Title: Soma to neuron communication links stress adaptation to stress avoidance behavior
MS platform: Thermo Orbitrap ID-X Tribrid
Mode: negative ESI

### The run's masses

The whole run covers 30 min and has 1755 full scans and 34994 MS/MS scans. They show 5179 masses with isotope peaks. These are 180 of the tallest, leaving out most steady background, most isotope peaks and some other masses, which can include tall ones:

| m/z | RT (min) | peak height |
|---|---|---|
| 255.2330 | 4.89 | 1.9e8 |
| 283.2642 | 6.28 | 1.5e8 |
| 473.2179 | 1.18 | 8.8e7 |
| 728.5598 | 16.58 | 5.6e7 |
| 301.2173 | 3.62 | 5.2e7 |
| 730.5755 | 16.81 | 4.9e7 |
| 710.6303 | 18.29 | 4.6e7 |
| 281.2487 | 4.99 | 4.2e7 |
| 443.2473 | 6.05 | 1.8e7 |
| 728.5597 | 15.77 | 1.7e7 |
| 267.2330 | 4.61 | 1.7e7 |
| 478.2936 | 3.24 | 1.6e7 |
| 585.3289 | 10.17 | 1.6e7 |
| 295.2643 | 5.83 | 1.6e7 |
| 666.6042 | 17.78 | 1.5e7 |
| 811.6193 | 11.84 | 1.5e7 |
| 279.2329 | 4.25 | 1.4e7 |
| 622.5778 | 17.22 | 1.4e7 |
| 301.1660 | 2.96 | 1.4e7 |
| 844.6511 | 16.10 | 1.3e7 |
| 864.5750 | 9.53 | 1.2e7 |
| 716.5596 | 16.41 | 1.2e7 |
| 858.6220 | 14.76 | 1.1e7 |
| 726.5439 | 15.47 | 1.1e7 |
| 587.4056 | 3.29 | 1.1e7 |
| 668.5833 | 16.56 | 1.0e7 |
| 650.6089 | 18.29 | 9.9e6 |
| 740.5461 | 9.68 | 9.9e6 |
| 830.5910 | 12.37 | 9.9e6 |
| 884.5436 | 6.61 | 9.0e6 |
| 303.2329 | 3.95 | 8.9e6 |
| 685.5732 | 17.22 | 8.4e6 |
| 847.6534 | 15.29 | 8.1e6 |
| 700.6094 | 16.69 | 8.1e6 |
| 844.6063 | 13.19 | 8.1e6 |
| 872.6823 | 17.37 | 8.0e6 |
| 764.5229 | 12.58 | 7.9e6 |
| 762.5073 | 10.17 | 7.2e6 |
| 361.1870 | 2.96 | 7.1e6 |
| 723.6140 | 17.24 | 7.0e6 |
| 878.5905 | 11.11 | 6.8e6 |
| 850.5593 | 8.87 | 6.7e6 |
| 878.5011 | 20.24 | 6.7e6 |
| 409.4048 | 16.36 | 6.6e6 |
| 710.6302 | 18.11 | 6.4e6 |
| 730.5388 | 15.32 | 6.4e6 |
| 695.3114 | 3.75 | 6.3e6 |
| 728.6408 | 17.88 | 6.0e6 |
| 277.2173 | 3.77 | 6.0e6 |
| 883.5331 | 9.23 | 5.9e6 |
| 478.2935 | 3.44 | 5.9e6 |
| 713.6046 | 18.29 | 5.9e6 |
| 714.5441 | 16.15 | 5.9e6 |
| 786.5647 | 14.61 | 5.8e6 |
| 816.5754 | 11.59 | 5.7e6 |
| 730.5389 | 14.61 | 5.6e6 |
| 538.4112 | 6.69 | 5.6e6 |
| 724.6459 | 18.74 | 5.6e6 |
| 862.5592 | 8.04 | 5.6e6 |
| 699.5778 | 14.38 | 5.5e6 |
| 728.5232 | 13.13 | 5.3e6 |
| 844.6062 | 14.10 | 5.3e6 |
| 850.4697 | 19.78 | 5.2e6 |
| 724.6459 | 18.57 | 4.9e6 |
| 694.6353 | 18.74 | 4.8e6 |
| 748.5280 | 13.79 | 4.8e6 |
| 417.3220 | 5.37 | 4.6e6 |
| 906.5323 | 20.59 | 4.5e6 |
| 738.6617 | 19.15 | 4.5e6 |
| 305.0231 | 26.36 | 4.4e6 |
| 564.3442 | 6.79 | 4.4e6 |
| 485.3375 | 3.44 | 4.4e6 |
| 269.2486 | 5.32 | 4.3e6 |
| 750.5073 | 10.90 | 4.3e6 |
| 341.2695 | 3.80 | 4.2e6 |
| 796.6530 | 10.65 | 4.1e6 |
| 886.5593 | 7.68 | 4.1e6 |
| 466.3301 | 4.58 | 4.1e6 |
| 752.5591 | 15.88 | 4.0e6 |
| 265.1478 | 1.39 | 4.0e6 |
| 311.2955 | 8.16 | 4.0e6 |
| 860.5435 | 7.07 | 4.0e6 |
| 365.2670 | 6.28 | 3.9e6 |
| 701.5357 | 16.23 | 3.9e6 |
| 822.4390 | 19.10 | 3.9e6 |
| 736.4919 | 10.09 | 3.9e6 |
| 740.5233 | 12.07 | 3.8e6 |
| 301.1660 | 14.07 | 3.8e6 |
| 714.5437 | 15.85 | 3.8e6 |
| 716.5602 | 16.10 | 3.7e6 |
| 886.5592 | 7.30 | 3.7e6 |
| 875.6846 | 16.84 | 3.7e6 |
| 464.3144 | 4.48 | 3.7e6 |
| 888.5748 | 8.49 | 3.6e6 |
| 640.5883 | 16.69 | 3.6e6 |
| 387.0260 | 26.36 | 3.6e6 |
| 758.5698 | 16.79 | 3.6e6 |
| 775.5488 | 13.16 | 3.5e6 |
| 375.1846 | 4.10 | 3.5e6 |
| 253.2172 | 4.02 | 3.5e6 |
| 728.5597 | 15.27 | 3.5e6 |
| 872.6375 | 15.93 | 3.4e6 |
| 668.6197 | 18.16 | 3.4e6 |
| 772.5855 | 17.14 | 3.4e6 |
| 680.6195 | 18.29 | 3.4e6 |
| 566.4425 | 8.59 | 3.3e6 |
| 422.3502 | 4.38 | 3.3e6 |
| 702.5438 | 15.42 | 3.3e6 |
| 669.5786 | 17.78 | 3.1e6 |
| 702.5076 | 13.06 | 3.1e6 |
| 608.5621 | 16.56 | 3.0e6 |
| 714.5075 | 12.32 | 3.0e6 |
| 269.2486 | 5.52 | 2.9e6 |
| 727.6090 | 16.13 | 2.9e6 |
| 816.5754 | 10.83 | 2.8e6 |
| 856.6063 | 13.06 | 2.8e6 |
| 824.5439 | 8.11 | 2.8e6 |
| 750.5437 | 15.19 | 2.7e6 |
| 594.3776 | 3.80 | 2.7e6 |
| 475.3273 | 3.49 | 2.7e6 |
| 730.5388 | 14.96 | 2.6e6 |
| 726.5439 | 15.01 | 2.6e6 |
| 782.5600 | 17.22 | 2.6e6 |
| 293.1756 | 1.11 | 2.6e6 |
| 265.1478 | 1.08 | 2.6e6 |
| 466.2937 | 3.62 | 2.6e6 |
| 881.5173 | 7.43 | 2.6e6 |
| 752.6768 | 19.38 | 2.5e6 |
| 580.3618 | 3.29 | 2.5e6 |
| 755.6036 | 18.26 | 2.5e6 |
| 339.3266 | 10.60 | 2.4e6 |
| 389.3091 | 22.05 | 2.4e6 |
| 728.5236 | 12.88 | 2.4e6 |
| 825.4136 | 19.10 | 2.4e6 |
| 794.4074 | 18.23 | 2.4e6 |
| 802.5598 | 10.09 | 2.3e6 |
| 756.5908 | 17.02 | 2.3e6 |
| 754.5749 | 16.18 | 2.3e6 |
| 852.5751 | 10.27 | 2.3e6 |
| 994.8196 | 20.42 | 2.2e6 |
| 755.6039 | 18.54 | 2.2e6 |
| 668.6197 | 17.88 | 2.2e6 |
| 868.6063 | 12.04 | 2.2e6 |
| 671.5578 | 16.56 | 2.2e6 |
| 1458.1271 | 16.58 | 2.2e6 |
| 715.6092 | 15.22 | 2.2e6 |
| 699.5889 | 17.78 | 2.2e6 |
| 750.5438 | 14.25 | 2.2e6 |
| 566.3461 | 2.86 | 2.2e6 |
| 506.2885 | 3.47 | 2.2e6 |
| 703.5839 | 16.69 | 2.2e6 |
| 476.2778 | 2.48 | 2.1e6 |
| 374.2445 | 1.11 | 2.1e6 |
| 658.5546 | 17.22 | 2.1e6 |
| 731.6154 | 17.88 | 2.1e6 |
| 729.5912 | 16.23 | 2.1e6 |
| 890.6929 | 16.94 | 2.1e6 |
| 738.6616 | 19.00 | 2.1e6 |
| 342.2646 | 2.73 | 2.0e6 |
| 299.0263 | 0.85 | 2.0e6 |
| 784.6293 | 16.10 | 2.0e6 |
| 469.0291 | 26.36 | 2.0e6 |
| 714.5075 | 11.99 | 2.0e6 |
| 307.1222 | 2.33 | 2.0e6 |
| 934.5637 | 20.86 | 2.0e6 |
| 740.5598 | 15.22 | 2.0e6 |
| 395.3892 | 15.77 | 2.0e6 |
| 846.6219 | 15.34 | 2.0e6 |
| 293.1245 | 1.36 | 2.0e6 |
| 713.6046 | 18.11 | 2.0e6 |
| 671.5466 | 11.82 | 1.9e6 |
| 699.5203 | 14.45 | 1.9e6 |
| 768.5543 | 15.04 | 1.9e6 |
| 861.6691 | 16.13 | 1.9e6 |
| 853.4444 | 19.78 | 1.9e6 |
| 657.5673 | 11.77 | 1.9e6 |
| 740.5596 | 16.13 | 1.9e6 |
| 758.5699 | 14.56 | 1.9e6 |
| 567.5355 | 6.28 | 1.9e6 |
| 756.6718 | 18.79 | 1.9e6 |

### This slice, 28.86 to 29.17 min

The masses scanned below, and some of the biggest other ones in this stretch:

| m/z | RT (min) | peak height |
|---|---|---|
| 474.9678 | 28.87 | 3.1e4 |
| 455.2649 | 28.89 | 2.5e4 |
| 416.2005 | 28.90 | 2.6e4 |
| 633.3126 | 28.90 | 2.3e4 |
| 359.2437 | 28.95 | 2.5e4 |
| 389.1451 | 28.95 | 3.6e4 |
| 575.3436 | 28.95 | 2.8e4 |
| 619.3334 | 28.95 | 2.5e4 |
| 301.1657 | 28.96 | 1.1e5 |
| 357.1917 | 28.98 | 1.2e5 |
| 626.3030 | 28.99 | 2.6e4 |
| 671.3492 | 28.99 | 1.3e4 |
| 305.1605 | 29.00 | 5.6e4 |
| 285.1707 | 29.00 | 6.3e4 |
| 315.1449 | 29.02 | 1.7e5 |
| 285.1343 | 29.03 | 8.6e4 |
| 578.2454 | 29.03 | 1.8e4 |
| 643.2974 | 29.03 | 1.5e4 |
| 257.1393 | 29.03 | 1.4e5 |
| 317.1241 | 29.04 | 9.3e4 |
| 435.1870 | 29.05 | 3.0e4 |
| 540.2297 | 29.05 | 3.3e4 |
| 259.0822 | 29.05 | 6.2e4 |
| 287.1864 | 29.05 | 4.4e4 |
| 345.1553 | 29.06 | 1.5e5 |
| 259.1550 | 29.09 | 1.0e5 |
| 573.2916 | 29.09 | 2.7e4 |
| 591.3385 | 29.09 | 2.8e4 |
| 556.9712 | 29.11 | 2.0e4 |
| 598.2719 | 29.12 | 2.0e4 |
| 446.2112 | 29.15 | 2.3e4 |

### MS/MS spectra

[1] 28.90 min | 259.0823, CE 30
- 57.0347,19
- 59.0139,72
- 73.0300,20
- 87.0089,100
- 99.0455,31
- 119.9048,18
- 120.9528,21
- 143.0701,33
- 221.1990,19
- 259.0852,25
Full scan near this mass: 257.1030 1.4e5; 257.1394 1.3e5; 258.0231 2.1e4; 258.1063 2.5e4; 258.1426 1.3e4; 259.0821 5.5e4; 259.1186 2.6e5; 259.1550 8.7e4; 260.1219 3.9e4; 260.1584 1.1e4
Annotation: The ion is C11H15O7-.
Peaks: 57.0347 C3H5O-; 59.0139 C2H3O2-; 73.0300 C3H5O2-; 87.0089 C3H3O3-; 99.0455 C5H7O2-; 259.0852 C11H15O7- (precursor)

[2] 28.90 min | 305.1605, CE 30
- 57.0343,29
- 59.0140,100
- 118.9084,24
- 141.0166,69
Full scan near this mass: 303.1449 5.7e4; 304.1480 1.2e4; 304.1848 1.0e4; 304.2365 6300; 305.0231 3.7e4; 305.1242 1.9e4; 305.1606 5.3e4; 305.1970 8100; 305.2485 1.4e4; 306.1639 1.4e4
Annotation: The ion is C14H25O7-. Another ion of the same compound would help confirm this.
Peaks: 57.0343 C3H5O-; 59.0140 C2H3O2-

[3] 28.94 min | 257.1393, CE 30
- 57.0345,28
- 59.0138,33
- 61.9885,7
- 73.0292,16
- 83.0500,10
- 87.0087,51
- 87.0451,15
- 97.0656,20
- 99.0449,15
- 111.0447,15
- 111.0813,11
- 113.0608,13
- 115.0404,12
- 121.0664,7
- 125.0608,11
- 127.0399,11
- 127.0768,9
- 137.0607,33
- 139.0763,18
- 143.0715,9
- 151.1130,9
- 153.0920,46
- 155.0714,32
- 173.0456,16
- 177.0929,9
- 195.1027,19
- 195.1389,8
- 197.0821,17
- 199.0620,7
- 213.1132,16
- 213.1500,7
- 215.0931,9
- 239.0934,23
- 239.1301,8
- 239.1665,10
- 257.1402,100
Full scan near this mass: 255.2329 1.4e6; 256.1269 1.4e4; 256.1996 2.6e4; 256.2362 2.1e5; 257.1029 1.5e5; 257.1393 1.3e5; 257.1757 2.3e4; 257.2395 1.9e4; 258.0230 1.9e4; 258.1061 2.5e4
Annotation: The ion is C13H21O5-.
Peaks: 57.0345 C3H5O-; 59.0138 C2H3O2-; 73.0292 C3H5O2-; 83.0500 C5H7O-; 87.0087 C3H3O3-; 87.0451 C4H7O2-; 97.0656 C6H9O-; 99.0449 C5H7O2-; 111.0447 C6H7O2-; 111.0813 C7H11O-; 113.0608 C6H9O2-; 115.0404 C5H7O3-; 121.0664 C8H9O-; 125.0608 C7H9O2-; 127.0399 C6H7O3-; 127.0768 C7H11O2-; 137.0607 C8H9O2-; 139.0763 C8H11O2-; 143.0715 C7H11O3-; 151.1130 C10H15O-; 153.0920 C9H13O2-; 155.0714 C8H11O3-; 173.0456 C7H9O5- loss of C6H12; 177.0929 C11H13O2-; 195.1027 C11H15O3- loss of C2H6O2; 195.1389 C12H19O2- loss of CH2O3; 197.0821 C10H13O4- loss of C3H8O; 199.0620 C9H11O5- loss of C4H10; 213.1132 C11H17O4- loss of C2H4O; 213.1500 C12H21O3- loss of CO2; 215.0931 C10H15O5- loss of C3H6; 257.1402 C13H21O5- (precursor)

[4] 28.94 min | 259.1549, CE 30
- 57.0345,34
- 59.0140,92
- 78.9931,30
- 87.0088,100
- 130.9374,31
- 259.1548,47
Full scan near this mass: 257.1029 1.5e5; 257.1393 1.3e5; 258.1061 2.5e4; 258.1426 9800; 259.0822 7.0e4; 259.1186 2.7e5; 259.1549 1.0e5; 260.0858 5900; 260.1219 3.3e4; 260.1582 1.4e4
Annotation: The ion is C13H23O5-.
Peaks: 57.0345 C3H5O-; 59.0140 C2H3O2-; 87.0088 C3H3O3-; 259.1548 C13H23O5- (precursor)

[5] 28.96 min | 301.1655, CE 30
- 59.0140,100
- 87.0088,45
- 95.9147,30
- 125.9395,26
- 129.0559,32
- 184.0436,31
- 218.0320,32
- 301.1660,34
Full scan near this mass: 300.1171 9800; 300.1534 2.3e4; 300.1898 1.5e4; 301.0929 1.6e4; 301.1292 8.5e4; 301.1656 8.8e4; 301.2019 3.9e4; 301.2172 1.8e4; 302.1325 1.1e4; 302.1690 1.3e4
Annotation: The ion is C15H25O6-.
Peaks: 59.0140 C2H3O2-; 87.0088 C3H3O3-; 129.0559 C6H9O3-; 301.1660 C15H25O6- (precursor)

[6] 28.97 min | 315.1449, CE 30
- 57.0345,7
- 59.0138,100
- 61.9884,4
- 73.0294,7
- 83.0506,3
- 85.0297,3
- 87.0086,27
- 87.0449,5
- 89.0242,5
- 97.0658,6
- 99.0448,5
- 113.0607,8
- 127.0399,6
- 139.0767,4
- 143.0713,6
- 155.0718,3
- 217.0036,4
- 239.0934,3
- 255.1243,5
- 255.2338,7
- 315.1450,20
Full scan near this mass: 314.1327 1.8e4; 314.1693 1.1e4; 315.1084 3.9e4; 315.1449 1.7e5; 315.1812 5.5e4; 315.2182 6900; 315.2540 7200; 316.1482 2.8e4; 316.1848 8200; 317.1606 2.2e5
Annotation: Tentative composition C15H23O7-.
Peaks: 57.0345 C3H5O-; 59.0138 C2H3O2-; 73.0294 C3H5O2-; 87.0086 C3H3O3-; 87.0449 C4H7O2-; 89.0242 C3H5O3-; 97.0658 C6H9O-; 99.0448 C5H7O2-; 113.0607 C6H9O2-; 127.0399 C6H7O3-; 143.0713 C7H11O3-; 255.1243 C13H19O5- loss of C2H4O2; 315.1450 C15H23O7- (precursor)

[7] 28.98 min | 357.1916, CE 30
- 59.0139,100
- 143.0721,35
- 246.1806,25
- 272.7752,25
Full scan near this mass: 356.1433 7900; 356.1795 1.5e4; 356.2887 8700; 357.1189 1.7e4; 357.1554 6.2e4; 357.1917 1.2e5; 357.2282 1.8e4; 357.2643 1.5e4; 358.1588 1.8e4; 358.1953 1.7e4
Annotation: The ion is C18H29O7-.
Peaks: 59.0139 C2H3O2-; 143.0721 C7H11O3-

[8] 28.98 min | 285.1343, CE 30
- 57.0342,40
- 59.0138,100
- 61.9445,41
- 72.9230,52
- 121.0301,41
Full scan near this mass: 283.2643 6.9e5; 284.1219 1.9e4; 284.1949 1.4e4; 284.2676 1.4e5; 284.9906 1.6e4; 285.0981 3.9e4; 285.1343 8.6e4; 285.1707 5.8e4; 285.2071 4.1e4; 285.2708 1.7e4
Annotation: The ion is C14H21O6-.
Peaks: 57.0342 C3H5O-; 59.0138 C2H3O2-; 121.0301 C7H5O2-

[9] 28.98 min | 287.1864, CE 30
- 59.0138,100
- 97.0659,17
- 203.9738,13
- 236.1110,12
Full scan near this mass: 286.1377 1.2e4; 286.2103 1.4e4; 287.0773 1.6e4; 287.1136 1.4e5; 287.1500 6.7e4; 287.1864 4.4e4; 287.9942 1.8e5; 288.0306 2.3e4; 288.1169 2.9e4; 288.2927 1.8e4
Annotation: The ion is C15H27O5-.
Peaks: 59.0138 C2H3O2-; 97.0659 C6H9O-

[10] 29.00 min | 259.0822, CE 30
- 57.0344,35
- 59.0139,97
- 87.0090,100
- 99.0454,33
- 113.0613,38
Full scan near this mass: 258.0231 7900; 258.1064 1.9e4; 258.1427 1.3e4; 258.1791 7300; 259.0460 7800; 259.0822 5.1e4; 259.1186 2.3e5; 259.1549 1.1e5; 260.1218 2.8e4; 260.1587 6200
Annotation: The ion is C11H15O7-.
Peaks: 57.0344 C3H5O-; 59.0139 C2H3O2-; 87.0090 C3H3O3-; 99.0454 C5H7O2-; 113.0613 C6H9O2-

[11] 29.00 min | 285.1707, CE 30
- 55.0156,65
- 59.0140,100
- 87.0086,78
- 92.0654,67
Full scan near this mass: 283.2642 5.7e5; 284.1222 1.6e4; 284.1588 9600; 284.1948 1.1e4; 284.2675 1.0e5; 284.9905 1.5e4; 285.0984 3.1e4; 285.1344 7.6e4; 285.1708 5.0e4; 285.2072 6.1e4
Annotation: The ion is C15H25O5-.
Peaks: 59.0140 C2H3O2-; 87.0086 C3H3O3-

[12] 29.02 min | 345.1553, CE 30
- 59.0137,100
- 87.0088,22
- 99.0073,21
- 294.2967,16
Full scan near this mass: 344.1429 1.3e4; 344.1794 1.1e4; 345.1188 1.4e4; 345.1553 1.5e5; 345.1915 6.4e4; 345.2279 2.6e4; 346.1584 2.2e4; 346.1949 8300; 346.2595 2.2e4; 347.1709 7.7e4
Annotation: The ion is C16H25O8-.
Peaks: 59.0137 C2H3O2-; 87.0088 C3H3O3-

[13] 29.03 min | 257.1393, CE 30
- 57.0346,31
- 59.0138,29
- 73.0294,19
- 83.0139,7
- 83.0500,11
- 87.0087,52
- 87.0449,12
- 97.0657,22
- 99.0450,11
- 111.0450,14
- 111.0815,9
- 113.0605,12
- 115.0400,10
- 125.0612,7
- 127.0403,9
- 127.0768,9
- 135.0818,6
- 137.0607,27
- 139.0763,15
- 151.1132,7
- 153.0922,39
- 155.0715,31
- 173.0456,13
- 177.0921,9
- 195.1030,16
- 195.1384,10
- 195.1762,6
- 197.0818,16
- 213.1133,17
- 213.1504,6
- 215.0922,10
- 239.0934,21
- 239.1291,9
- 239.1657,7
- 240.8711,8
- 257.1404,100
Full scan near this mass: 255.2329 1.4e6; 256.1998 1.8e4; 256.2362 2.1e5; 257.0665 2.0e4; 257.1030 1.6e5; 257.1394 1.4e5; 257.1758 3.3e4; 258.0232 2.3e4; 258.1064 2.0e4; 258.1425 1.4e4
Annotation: The ion is C13H21O5-.
Peaks: 57.0346 C3H5O-; 59.0138 C2H3O2-; 73.0294 C3H5O2-; 83.0139 C4H3O2-; 83.0500 C5H7O-; 87.0087 C3H3O3-; 87.0449 C4H7O2-; 97.0657 C6H9O-; 99.0450 C5H7O2-; 111.0450 C6H7O2-; 111.0815 C7H11O-; 113.0605 C6H9O2-; 115.0400 C5H7O3-; 125.0612 C7H9O2-; 127.0403 C6H7O3-; 127.0768 C7H11O2-; 135.0818 C9H11O-; 137.0607 C8H9O2-; 139.0763 C8H11O2-; 151.1132 C10H15O-; 153.0922 C9H13O2-; 155.0715 C8H11O3-; 173.0456 C7H9O5- loss of C6H12; 177.0921 C11H13O2-; 195.1030 C11H15O3- loss of C2H6O2; 195.1384 C12H19O2- loss of CH2O3; 197.0818 C10H13O4- loss of C3H8O; 213.1133 C11H17O4- loss of C2H4O; 213.1504 C12H21O3- loss of CO2; 215.0922 C10H15O5- loss of C3H6; 239.1291 C13H19O4- loss of H2O; 257.1404 C13H21O5- (precursor)

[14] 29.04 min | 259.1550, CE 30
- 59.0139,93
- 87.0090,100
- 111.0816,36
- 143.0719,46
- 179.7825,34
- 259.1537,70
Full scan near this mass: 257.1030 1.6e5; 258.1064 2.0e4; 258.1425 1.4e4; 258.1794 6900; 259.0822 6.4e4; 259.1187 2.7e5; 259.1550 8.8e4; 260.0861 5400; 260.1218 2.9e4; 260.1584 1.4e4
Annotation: The ion is C13H23O5-.
Peaks: 59.0139 C2H3O2-; 87.0090 C3H3O3-; 111.0816 C7H11O-; 143.0719 C7H11O3-; 259.1537 C13H23O5- (precursor)

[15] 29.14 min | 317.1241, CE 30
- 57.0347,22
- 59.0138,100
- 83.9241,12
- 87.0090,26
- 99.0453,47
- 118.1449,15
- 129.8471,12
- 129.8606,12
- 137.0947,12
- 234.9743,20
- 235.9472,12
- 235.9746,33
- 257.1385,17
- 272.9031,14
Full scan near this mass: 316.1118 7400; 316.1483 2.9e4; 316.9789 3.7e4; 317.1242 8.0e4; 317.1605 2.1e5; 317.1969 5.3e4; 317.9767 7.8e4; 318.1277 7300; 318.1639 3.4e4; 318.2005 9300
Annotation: Tentative composition C14H21O8-. This scan alone may not settle the call. The spectrum may be mixed.
Peaks: 57.0347 C3H5O-; 59.0138 C2H3O2-; 87.0090 C3H3O3-; 99.0453 C5H7O2-

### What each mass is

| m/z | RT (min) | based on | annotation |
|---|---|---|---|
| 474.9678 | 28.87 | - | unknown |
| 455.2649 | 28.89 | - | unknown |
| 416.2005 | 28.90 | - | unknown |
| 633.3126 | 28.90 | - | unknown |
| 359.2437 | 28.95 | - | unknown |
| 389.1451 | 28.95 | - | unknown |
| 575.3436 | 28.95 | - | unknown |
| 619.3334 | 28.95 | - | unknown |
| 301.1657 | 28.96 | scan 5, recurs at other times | C15H25O6- (perhaps background, or a peak's tail) |
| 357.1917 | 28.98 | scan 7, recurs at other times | C18H29O7- (perhaps background, or a peak's tail) |
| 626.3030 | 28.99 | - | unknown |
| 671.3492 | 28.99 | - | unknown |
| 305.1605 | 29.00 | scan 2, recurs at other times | probably C14H25O7- (perhaps background, or a peak's tail) |
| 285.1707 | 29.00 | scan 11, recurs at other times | C15H25O5- (perhaps background, or a peak's tail) |
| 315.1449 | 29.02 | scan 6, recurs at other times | tentatively C15H23O7- (perhaps background, or a peak's tail) |
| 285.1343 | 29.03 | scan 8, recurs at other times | C14H21O6- (perhaps background, or a peak's tail) |
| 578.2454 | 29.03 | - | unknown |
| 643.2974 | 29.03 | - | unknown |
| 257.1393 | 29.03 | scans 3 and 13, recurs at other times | C13H21O5- (perhaps background, or a peak's tail) |
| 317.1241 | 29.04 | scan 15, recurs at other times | tentatively C14H21O8- (the spectrum may be mixed) (perhaps background, or a peak's tail) |
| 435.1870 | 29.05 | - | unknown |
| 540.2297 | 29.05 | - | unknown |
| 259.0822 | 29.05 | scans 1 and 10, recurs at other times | C11H15O7- (perhaps background, or a peak's tail) |
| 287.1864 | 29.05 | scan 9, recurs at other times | C15H27O5- (perhaps background, or a peak's tail) |
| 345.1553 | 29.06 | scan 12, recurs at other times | C16H25O8- (perhaps background, or a peak's tail) |
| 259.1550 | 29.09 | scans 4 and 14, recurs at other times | C13H23O5- (perhaps background, or a peak's tail) |
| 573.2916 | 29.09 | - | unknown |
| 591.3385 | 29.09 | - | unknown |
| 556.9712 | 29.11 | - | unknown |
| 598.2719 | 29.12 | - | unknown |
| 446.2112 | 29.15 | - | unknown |